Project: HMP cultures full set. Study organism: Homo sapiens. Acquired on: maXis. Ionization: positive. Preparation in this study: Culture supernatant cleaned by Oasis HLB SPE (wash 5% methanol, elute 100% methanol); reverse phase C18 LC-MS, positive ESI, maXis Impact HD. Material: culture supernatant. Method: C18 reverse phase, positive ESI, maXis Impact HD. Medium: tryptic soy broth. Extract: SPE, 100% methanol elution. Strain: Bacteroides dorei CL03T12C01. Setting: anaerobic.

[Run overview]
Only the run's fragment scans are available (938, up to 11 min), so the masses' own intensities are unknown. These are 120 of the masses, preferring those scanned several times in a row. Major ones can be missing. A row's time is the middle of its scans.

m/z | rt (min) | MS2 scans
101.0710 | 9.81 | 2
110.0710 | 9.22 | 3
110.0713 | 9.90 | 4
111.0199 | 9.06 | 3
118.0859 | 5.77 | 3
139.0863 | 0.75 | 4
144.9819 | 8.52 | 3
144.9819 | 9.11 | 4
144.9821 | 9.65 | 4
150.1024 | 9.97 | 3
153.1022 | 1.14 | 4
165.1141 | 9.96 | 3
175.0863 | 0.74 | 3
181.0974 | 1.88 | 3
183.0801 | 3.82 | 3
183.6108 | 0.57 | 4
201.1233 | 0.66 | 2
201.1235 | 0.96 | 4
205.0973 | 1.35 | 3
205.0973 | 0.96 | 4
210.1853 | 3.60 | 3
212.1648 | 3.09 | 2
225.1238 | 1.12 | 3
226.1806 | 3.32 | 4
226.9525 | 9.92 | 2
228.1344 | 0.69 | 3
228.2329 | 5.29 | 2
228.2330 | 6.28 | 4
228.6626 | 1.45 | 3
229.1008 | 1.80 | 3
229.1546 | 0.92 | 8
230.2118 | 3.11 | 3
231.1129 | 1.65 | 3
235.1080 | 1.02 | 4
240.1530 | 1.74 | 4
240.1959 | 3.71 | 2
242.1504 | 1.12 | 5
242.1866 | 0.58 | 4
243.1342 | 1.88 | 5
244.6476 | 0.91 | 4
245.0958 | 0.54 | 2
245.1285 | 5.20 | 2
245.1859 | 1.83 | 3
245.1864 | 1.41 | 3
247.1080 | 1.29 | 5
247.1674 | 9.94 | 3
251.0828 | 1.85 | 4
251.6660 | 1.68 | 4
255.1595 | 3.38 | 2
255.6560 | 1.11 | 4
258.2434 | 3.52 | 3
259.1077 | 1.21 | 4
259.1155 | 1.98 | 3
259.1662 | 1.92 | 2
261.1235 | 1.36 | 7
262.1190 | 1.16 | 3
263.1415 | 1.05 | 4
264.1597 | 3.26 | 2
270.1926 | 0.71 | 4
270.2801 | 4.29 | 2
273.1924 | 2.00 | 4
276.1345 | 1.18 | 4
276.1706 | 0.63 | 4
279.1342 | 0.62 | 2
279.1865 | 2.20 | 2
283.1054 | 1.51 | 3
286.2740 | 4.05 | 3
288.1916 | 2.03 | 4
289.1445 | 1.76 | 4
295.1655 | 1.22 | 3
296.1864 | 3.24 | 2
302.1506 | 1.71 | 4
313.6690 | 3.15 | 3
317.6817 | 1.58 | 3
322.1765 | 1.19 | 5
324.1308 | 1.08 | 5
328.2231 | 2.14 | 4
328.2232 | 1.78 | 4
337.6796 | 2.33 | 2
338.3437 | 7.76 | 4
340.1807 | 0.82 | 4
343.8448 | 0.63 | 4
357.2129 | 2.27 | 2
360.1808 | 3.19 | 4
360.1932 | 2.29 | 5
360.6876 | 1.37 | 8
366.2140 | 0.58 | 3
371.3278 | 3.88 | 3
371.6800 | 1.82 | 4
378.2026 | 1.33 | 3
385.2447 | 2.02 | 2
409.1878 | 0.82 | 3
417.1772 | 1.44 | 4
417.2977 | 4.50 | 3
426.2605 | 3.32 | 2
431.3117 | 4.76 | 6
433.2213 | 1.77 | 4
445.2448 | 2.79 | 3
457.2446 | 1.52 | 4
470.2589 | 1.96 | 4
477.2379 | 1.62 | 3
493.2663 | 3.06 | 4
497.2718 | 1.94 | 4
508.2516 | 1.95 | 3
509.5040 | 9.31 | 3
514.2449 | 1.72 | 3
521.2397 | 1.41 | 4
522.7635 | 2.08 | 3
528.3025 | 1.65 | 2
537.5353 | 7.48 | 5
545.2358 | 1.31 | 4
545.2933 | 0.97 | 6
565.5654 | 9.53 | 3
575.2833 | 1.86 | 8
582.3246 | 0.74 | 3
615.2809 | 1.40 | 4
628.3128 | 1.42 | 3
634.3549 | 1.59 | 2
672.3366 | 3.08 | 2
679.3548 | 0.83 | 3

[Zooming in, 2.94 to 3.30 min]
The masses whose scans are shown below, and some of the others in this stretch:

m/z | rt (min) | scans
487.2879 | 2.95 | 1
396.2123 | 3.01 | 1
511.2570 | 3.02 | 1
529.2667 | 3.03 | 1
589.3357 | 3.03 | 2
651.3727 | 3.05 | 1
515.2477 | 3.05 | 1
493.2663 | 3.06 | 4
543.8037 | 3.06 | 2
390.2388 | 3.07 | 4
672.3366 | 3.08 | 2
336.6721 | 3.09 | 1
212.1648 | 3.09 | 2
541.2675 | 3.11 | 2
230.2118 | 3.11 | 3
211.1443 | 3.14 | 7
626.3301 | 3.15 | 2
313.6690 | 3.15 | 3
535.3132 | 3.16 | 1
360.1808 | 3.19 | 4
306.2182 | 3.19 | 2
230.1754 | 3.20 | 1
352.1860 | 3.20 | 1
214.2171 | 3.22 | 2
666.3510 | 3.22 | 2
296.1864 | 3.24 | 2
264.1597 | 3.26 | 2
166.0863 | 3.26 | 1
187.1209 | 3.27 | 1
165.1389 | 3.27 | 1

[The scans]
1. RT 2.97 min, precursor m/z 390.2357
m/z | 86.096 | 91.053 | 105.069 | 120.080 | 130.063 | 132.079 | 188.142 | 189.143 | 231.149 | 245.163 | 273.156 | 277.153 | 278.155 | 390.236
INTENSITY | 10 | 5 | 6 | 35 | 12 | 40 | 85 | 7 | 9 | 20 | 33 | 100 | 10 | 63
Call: Ion formula probably C21H32N3O4+. Confidence 0.78.
Peak assignments: 86.096 = C5H12N+; 91.053 = C7H7+; 105.069 = C8H9+; 120.080 = C8H10N+; 188.142 = C13H18N+; 231.149 = C14H19N2O+ (loss of C7H13NO3); 245.163 = C15H21N2O+ (loss of C6H11NO3); 277.153 = C15H21N2O3+ (loss of C6H11NO); 390.236 = C21H32N3O4+ (precursor)

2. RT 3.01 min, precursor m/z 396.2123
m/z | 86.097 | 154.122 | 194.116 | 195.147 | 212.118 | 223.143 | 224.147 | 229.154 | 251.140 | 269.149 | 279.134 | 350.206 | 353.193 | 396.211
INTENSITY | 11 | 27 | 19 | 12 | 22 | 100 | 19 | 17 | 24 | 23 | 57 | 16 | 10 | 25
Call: Likely formula C19H29N3O6 ([M+H]+, ion C19H30N3O6+). This scan alone may not settle the call. Confidence 0.70.
Peak assignments: 86.097 = C5H12N+; 154.122 = C9H16NO+; 194.116 = C11H16NO2+; 212.118 = C13H14N3+; 223.143 = C12H19N2O2+ (loss of C7H11NO4); 229.154 = C11H21N2O3+ (loss of C8H9NO3); 251.140 = C13H19N2O3+ (loss of C6H11NO3); 269.149 = C13H21N2O4+ (loss of C6H9NO2); 279.134 = C14H19N2O4+ (loss of C5H11NO2); 350.206 = C18H28N3O4+ (loss of CH2O2); 396.211 = C19H30N3O6+ (precursor)

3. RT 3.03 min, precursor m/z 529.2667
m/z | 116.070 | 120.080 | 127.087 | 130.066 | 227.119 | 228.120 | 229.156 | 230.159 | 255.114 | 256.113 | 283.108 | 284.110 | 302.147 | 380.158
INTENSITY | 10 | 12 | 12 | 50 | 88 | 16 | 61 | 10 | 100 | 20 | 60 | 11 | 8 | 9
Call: Ion formula probably C27H37N4O7+. This ion alone may not settle the call. Confidence 0.83.
Peak assignments: 116.070 = C5H10NO2+; 120.080 = C8H10N+; 127.087 = C6H11N2O+; 130.066 = C9H8N+; 227.119 = C14H15N2O+; 229.156 = C14H19N3+•; 255.114 = C15H15N2O2+; 283.108 = C16H15N2O3+; 380.158 = C21H22N3O4+ (loss of C6H15NO3)

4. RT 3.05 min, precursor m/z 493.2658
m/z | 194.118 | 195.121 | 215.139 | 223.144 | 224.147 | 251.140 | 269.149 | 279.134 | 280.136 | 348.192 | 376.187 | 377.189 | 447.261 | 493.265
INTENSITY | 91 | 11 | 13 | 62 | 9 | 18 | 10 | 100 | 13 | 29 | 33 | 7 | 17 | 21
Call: Likely formula C24H36N4O7 ([M+H]+, ion C24H37N4O7+). Confidence 0.87.
Peak assignments: 194.118 = C11H16NO2+; 215.139 = C10H19N2O3+; 223.144 = C12H19N2O2+; 251.140 = C13H19N2O3+; 269.149 = C13H21N2O4+; 279.134 = C14H19N2O4+; 348.192 = C18H26N3O4+ (loss of C6H11NO3); 376.187 = C19H26N3O5+ (loss of C5H11NO2); 447.261 = C23H35N4O5+ (loss of CH2O2); 493.265 = C24H37N4O7+ (precursor)

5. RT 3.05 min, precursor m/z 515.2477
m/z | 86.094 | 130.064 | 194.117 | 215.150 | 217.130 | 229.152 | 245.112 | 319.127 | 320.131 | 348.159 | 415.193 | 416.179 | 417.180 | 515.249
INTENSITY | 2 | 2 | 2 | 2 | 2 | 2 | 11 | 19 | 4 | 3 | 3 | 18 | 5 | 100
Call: Appears at about the same time as scan 4, and together they fit one molecule, C24H36N4O7, as [M+H]+ there and [M+Na]+ here. So this ion is probably C24H36N4NaO7+.
Peak assignments: 130.064 = C9H8N+; 194.117 = C11H16NO2+; 415.193 = C19H28N4NaO5+ (loss of C5H8O2); 515.249 = C24H36N4NaO7+ (precursor)

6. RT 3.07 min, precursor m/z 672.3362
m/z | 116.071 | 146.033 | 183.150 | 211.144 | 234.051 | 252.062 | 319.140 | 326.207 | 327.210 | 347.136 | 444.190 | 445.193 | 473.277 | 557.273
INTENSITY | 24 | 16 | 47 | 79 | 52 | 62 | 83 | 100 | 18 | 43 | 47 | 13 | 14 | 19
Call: Low-mass fragments fit 116.071 C5H10NO2+. Formula: undetermined. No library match.

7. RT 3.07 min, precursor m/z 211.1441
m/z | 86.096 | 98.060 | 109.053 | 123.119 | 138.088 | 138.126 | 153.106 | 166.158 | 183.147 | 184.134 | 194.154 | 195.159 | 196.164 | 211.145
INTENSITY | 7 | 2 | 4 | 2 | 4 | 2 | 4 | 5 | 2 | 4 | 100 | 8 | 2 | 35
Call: The ion is C11H19N2O2+. This scan alone may not settle the call. Much of the strong signal is not assigned to this ion.

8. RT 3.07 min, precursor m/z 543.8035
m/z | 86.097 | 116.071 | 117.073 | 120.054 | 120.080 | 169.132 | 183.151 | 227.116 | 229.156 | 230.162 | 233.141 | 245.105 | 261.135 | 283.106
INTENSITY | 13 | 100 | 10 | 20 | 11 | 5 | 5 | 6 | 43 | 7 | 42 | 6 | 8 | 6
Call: Low-mass fragments fit 116.071 C5H10NO2+, 86.097 C5H12N+. Formula: undetermined. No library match.

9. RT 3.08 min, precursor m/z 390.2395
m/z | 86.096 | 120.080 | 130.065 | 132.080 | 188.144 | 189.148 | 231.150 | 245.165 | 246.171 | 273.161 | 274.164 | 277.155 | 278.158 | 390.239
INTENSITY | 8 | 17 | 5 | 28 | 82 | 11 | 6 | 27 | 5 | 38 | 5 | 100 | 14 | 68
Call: Ion formula probably C21H32N3O4+. Confidence 0.78.
Peak assignments: 86.096 = C5H12N+; 120.080 = C8H10N+; 130.065 = C9H8N+; 132.080 = C9H10N+; 188.144 = C13H18N+; 231.150 = C14H19N2O+ (loss of C7H13NO3); 245.165 = C15H21N2O+ (loss of C6H11NO3); 273.161 = C16H21N2O2+ (loss of C5H11NO2); 277.155 = C15H21N2O3+ (loss of C6H11NO); 390.239 = C21H32N3O4+ (precursor)

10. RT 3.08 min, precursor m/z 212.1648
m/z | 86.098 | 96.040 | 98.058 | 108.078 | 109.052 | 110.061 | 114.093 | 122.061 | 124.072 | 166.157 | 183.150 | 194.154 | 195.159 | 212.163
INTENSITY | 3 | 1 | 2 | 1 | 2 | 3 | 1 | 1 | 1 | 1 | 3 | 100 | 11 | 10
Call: Likely formula C12H21NO2 ([M+H]+, ion C12H22NO2+). Confidence 0.73.
Peak assignments: 194.154 = C12H20NO+ (loss of H2O); 212.163 = C12H22NO2+ (precursor)

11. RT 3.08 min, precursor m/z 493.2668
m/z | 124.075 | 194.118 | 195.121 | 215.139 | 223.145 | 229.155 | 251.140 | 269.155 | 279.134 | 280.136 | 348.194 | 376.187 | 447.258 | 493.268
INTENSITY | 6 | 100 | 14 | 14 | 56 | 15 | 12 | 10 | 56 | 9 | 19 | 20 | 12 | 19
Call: Likely formula C24H36N4O7 ([M+H]+, ion C24H37N4O7+). Confidence 0.86.
Peak assignments: 124.075 = C7H10NO+; 194.118 = C11H16NO2+; 215.139 = C10H19N2O3+; 223.145 = C12H19N2O2+; 229.155 = C11H21N2O3+; 251.140 = C13H19N2O3+; 269.155 = C18H21O2+; 279.134 = C14H19N2O4+; 348.194 = C23H26NO2+; 376.187 = C19H26N3O5+ (loss of C5H11NO2); 447.258 = C23H35N4O5+ (loss of CH2O2); 493.268 = C24H37N4O7+ (precursor)

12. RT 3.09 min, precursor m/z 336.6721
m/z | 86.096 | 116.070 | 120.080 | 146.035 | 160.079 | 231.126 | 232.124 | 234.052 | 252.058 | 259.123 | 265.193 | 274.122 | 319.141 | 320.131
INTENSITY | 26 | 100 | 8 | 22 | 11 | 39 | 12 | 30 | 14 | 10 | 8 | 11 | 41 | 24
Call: Low-mass fragments fit 120.080 C8H10N+, 116.070 C5H10NO2+, 86.096 C5H12N+. Often a marker: 86.096 (leucine or isoleucine immonium); isomers are possible. Formula: undetermined. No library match.

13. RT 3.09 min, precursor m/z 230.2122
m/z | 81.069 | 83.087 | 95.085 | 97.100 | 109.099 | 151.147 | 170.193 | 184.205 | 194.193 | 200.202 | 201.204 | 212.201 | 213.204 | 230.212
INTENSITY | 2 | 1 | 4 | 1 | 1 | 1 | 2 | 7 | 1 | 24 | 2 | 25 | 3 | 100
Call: Likely formula C13H27NO2 ([M+H]+, ion C13H28NO2+). This scan alone may not settle the call. Confidence 0.77.
Peak assignments: 81.069 = C6H9+; 95.085 = C7H11+; 97.100 = C7H13+ (loss of C6H15NO2); 151.147 = C11H19+; 184.205 = C12H26N+ (loss of CH2O2); 212.201 = C13H26NO+ (loss of H2O); 230.212 = C13H28NO2+ (precursor)

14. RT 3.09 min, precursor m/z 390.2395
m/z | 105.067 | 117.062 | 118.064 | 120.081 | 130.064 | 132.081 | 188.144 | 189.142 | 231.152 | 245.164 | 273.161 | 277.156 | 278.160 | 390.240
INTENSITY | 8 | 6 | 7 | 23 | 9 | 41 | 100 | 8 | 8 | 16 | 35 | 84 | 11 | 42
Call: Ion formula probably C21H32N3O4+. Confidence 0.78.
Peak assignments: 118.064 = C8H8N+; 120.081 = C8H10N+; 130.064 = C9H8N+; 132.081 = C9H10N+; 188.144 = C13H18N+; 245.164 = C15H21N2O+ (loss of C6H11NO3); 277.156 = C15H21N2O3+ (loss of C6H11NO); 390.240 = C21H32N3O4+ (precursor)

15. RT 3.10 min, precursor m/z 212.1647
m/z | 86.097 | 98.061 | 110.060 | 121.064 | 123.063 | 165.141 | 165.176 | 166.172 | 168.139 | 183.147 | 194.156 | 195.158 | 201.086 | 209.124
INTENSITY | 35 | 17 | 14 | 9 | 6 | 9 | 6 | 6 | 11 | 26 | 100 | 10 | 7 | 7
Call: Likely formula C12H21NO2 ([M+H]+, ion C12H22NO2+).

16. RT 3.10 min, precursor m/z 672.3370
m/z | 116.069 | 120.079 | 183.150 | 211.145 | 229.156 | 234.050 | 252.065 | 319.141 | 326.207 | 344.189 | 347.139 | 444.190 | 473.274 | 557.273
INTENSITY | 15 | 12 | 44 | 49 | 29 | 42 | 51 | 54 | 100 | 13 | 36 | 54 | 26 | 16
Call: Low-mass fragments fit 116.069 C5H10NO2+. Formula: undetermined. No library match.

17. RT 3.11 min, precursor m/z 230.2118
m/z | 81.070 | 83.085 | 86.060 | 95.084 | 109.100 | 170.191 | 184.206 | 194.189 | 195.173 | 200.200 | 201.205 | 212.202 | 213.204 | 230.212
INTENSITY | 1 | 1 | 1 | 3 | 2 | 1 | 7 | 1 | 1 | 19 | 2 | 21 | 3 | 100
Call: Likely formula C13H27NO2 ([M+H]+, ion C13H28NO2+).

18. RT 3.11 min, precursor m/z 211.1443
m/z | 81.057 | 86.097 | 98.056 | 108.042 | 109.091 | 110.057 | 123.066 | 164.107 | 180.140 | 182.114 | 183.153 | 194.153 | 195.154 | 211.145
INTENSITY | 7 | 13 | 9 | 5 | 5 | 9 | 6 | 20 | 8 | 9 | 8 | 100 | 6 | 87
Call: Ion formula probably C11H19N2O2+.

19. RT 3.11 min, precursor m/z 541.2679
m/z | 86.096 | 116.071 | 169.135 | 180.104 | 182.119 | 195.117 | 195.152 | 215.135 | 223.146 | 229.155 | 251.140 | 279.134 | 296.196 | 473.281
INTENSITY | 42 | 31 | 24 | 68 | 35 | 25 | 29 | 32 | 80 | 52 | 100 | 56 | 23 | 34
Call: Low-mass fragments fit 116.071 C5H10NO2+, 86.096 C5H12N+. Often a marker: 86.096 (leucine or isoleucine immonium); isomers are possible. Formula: undetermined. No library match.

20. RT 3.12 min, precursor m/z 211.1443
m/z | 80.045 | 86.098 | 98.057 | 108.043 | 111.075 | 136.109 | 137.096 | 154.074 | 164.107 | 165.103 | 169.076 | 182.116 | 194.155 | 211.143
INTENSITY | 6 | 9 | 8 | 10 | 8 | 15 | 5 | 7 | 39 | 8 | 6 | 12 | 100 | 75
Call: Likely formula C11H18N2O2 ([M+H]+, ion C11H19N2O2+).

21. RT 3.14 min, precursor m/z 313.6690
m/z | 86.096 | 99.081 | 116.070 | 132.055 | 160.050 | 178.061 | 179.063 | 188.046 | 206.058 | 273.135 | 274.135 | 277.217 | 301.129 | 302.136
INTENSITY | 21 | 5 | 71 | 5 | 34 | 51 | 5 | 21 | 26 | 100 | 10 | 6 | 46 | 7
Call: Low-mass fragments fit 86.096 C5H12N+. Often a marker: 86.096 (leucine or isoleucine immonium); isomers are possible. Formula: undetermined. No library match.

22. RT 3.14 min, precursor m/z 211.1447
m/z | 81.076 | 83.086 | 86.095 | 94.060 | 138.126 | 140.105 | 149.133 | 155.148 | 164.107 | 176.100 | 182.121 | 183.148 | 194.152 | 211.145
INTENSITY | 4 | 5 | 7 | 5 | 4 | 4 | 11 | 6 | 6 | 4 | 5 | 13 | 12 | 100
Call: Ion formula probably C11H19N2O2+. This scan alone may not settle the call.

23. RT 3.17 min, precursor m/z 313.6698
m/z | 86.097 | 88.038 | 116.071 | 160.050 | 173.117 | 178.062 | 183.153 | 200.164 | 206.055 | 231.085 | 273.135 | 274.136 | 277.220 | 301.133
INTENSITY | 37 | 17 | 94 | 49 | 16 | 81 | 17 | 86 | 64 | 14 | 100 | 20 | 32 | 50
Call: Low-mass fragments fit 88.038 C3H6NO2+, 86.097 C5H12N+. Often a marker: 86.097 (leucine or isoleucine immonium); isomers are possible. Formula: undetermined. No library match.

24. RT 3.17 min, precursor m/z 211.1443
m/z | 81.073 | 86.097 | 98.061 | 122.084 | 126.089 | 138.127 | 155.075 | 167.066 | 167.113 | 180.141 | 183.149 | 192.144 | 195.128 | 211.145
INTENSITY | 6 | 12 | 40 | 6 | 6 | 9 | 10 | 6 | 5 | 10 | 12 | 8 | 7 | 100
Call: Likely formula C11H18N2O2 ([M+H]+, ion C11H19N2O2+). Confidence 0.89.
Peak assignments: 86.097 = C5H12N+ (loss of C6H7NO2); 98.061 = C5H8NO+ (loss of C6H11NO); 122.084 = C7H10N2+•; 138.127 = C9H16N+ (loss of C2H3NO2); 183.149 = C10H19N2O+ (loss of CO); 211.145 = C11H19N2O2+ (precursor)
Ranked candidates for C11H18N2O2 [M+H]+: Cyclo(proline-leucine), CC(C)CC1NC(=O)C2CCCN2C1=O 0.11; none of these 0.89

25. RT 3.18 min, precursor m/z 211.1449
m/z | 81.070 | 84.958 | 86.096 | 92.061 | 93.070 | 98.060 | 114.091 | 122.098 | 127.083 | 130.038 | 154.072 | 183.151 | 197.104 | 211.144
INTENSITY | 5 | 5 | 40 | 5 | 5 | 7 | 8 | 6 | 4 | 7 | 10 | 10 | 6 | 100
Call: Likely formula C11H18N2O2 ([M+H]+, ion C11H19N2O2+). Confidence 0.81. Likely class: Carboxylic acids and derivatives.
Peak assignments: 81.070 = C6H9+ (loss of C5H10N2O2); 86.096 = C5H12N+ (loss of C6H7NO2); 92.061 = C7H8+•; 93.070 = C7H9+ (loss of C4H10N2O2); 98.060 = C5H8NO+ (loss of C6H11NO); 114.091 = C6H12NO+ (loss of C5H7NO); 211.144 = C11H19N2O2+ (precursor)
Ranked candidates for C11H18N2O2 [M+H]+: Cyclo(proline-leucine), CC(C)CC1NC(=O)C2CCCN2C1=O 0.21; none of these 0.79

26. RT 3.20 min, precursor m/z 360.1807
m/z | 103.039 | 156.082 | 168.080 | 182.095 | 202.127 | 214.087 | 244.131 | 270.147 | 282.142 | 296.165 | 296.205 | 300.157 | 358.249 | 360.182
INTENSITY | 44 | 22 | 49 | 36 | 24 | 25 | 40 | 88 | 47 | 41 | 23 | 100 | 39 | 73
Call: Ion formula probably C20H26NO5+. Confidence 0.84.
Peak assignments: 103.039 = C4H7O3+; 168.080 = C12H10N+ (loss of C8H16O5); 182.095 = C13H12N+ (loss of C7H14O5); 214.087 = C13H12NO2+ (loss of C7H14O3); 244.131 = C15H18NO2+ (loss of C5H8O3); 270.147 = C17H20NO2+ (loss of C3H6O3); 296.165 = C19H22NO2+ (loss of CH2O2 + H2O); 300.157 = C18H22NO3+ (loss of C2H4O2); 360.182 = C20H26NO5+ (precursor)

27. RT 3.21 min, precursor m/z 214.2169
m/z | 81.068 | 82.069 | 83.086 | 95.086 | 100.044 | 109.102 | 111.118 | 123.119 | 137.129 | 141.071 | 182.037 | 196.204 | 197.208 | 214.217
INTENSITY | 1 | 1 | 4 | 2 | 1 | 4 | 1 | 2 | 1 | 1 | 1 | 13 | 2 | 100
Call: Likely formula C13H27NO ([M+H]+, ion C13H28NO+). Confidence 0.72.
Peak assignments: 83.086 = C6H11+ (loss of C7H17NO); 95.086 = C7H11+; 109.102 = C8H13+; 111.118 = C8H15+ (loss of C5H13NO); 196.204 = C13H26N+ (loss of H2O); 214.217 = C13H28NO+ (precursor)

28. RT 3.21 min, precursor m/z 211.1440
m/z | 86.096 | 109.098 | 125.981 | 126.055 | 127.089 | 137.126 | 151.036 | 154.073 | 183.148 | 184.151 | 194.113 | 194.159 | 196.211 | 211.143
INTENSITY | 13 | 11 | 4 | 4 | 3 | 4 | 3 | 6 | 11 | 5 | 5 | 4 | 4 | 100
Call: Likely formula C11H18N2O2 ([M+H]+, ion C11H19N2O2+).

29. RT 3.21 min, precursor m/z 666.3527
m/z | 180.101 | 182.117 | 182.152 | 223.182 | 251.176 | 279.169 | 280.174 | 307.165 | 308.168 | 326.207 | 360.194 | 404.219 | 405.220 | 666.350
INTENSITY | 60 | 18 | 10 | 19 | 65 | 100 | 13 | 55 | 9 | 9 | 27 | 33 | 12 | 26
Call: Ion formula probably C35H48N5O8+. Confidence 0.61.
Peak assignments: 180.101 = C10H14NO2+; 182.117 = C10H16NO2+; 223.182 = C13H23N2O+; 251.176 = C14H23N2O2+; 279.169 = C15H23N2O3+; 307.165 = C16H23N2O4+; 326.207 = C16H28N3O4+; 666.350 = C35H48N5O8+ (precursor)

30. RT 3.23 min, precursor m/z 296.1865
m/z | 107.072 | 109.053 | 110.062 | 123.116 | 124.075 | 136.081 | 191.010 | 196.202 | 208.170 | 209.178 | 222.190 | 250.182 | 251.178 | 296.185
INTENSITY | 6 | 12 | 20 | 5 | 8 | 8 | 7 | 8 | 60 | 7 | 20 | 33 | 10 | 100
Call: Ion formula probably C16H26NO4+.

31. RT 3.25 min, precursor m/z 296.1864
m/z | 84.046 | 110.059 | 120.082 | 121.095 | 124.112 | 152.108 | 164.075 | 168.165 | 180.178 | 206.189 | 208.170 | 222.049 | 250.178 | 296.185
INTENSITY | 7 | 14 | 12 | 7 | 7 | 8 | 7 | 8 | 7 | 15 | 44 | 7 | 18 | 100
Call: Ion formula probably C16H26NO4+.

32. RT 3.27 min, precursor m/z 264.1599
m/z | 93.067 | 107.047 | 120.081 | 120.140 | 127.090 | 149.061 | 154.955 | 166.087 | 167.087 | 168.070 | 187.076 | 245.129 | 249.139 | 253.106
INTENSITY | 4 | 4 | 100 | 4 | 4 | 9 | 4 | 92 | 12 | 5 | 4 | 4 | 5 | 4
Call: Likely formula C15H21NO3 ([M+H]+, ion C15H22NO3+). Confidence 0.92. Likely class: Carboxylic acids and derivatives. This scan alone may not settle the call.
Peak assignments: 120.081 = C8H10N+ (loss of C7H12O3); 166.087 = C9H12NO2+ (loss of C6H10O)
Ranked candidates for C15H21NO3 [M+H]+: Phe-C6:0, CCCCCC(=O)NC(Cc1ccccc1)C(=O)O 0.25; 2-(4-methylpentanoylamino)-3-phenylpropanoic acid, CC(C)CCC(=O)NC(Cc1ccccc1)C(=O)O 0.06; none of these 0.69

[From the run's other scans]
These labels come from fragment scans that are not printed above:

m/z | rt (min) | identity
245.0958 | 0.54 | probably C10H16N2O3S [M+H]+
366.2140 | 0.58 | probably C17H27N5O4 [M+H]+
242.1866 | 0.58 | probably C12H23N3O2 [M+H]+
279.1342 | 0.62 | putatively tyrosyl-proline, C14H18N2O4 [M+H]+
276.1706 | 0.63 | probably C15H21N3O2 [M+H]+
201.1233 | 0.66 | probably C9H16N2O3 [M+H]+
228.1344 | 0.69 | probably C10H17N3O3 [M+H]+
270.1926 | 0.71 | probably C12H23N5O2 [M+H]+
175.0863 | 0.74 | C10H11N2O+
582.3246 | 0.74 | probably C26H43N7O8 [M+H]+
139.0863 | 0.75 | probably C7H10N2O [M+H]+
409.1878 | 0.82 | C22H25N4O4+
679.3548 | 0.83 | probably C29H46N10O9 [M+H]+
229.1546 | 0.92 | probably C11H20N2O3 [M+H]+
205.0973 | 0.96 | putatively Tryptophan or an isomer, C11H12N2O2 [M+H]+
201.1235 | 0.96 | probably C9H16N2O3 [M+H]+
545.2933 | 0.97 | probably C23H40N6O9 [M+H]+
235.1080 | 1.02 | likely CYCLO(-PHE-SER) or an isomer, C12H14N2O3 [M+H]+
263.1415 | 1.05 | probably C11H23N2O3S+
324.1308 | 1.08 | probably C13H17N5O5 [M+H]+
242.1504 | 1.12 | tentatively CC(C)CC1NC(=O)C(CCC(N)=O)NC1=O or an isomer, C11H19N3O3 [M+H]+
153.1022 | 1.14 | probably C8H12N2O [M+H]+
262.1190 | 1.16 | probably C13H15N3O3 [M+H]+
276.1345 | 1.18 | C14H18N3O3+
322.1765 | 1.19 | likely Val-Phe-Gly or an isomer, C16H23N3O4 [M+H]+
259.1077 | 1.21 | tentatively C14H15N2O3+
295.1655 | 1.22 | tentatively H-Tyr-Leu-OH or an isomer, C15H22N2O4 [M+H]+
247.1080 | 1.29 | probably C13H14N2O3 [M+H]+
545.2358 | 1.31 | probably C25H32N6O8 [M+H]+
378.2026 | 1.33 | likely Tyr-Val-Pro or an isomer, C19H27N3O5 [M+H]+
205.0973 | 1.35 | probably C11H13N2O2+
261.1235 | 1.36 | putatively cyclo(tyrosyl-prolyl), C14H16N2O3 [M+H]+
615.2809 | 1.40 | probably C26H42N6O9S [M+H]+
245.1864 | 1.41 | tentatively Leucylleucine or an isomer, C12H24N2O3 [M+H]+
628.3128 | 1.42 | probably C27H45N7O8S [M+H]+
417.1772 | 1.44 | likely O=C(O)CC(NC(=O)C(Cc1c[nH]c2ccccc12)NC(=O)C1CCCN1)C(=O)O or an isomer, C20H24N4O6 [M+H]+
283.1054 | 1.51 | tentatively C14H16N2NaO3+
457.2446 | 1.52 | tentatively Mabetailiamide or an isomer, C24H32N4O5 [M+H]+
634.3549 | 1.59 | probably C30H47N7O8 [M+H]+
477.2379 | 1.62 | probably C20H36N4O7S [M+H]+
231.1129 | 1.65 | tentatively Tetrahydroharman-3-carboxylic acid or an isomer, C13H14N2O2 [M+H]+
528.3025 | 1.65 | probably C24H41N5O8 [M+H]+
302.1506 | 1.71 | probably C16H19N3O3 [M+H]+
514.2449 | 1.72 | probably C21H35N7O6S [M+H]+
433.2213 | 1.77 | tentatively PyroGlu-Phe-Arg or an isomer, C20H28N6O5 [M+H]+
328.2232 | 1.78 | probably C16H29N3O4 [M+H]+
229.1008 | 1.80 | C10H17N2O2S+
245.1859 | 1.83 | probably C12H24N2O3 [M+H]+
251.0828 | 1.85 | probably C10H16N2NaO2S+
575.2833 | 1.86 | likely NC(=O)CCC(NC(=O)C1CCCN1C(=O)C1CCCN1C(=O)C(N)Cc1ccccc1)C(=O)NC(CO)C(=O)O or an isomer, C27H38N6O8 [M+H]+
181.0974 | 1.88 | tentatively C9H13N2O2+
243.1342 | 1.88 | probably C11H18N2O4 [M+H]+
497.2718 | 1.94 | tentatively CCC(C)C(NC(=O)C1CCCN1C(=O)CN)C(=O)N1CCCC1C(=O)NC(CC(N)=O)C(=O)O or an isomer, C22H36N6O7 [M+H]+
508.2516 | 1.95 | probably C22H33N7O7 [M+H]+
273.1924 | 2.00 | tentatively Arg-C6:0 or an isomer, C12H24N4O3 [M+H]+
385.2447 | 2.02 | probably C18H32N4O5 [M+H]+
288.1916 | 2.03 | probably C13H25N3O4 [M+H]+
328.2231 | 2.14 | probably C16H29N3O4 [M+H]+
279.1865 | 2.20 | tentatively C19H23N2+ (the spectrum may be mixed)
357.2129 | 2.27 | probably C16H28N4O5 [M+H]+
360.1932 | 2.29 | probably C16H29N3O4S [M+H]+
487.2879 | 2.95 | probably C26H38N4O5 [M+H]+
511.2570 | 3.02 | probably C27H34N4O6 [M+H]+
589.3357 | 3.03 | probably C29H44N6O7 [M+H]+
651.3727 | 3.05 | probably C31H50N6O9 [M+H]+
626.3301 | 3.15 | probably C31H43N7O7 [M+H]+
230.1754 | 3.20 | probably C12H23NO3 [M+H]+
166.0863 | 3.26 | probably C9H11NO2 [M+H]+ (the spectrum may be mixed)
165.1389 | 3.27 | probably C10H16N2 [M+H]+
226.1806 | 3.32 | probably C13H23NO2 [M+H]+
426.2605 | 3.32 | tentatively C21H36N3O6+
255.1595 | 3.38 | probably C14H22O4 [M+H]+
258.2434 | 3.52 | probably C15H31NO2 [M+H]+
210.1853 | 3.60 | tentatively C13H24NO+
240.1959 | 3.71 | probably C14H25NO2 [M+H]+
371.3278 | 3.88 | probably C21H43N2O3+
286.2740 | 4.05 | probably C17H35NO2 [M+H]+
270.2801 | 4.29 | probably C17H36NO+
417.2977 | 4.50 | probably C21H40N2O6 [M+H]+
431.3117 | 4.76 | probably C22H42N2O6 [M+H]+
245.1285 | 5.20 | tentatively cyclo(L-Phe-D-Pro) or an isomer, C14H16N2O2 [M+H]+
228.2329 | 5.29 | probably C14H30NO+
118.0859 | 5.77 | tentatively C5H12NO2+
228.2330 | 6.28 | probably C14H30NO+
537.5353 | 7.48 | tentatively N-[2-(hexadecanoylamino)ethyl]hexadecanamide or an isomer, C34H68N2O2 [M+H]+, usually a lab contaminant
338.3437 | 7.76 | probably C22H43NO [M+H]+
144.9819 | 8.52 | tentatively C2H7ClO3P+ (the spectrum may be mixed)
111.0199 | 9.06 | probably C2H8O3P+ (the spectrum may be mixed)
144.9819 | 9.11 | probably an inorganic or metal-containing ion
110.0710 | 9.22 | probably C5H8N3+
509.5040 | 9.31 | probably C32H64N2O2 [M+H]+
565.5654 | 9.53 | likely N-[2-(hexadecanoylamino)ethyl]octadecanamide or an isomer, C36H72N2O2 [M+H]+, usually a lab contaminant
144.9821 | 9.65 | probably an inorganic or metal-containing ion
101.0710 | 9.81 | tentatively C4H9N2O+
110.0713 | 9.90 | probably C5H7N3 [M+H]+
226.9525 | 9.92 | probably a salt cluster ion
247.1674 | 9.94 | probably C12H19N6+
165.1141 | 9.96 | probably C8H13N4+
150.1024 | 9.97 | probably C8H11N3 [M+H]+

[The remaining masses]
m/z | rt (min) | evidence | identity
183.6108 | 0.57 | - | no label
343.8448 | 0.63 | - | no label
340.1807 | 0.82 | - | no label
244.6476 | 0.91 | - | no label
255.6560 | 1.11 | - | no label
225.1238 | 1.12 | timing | probably [M+H-NH3]+ of the molecule that gives 242.1504 (tentatively CC(C)CC1NC(=O)C(CCC(N)=O)NC1=O or an isomer)
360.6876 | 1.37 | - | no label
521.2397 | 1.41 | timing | probably [2M+H]+ of the molecule that gives 261.1235 (putatively cyclo(tyrosyl-prolyl))
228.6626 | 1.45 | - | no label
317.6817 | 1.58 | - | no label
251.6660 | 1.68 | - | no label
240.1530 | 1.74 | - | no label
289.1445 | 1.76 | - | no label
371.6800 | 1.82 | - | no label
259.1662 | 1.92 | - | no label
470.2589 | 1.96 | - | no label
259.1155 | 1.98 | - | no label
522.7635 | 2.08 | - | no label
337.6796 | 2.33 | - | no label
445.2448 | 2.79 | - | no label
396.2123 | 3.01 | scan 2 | probably C19H29N3O6 [M+H]+
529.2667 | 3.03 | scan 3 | tentatively C27H37N4O7+
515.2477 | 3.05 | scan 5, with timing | probably [M+Na]+ of the molecule that gives 493.2663 (C24H36N4O7)
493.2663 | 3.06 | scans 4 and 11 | probably C24H36N4O7 [M+H]+
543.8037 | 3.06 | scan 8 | no label
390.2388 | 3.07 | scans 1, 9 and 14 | tentatively C21H32N3O4+
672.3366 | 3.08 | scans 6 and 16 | no label
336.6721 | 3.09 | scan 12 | no label
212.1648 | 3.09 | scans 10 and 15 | probably C12H21NO2 [M+H]+
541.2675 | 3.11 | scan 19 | no label
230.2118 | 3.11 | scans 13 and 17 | probably C13H27NO2 [M+H]+
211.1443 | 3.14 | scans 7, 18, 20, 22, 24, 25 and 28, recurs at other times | probably C11H18N2O2 [M+H]+ (perhaps background, or a peak's tail)
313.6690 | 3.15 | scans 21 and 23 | no label
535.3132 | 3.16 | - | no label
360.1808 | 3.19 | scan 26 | tentatively C20H26NO5+
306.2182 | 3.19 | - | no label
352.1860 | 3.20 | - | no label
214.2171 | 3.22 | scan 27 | probably C13H27NO [M+H]+
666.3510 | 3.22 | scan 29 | tentatively C35H48N5O8+
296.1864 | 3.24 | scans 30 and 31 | tentatively C16H26NO4+
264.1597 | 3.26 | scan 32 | probably C15H21NO3 [M+H]+
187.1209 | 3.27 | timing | probably [M+Na]+ of the molecule that gives 165.1389 (C10H16N2)
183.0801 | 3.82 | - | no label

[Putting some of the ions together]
- At 1.12 min, 2 masses probably come from one molecule, tentatively CC(C)CC1NC(=O)C(CCC(N)=O)NC1=O or an isomer (C11H19N3O3): 242.1504 [M+H]+ and 225.1238 [M+H-NH3]+.
- At 1.36 min, 2 masses probably come from one molecule, putatively cyclo(tyrosyl-prolyl) (C14H16N2O3): 261.1235 [M+H]+ and 521.2397 [2M+H]+.
- At 3.06 min, 2 masses probably come from one molecule, C24H36N4O7: 493.2663 [M+H]+ and 515.2477 [M+Na]+.
- At 3.27 min, 2 masses probably come from one molecule, C10H16N2: 165.1389 [M+H]+ and 187.1209 [M+Na]+.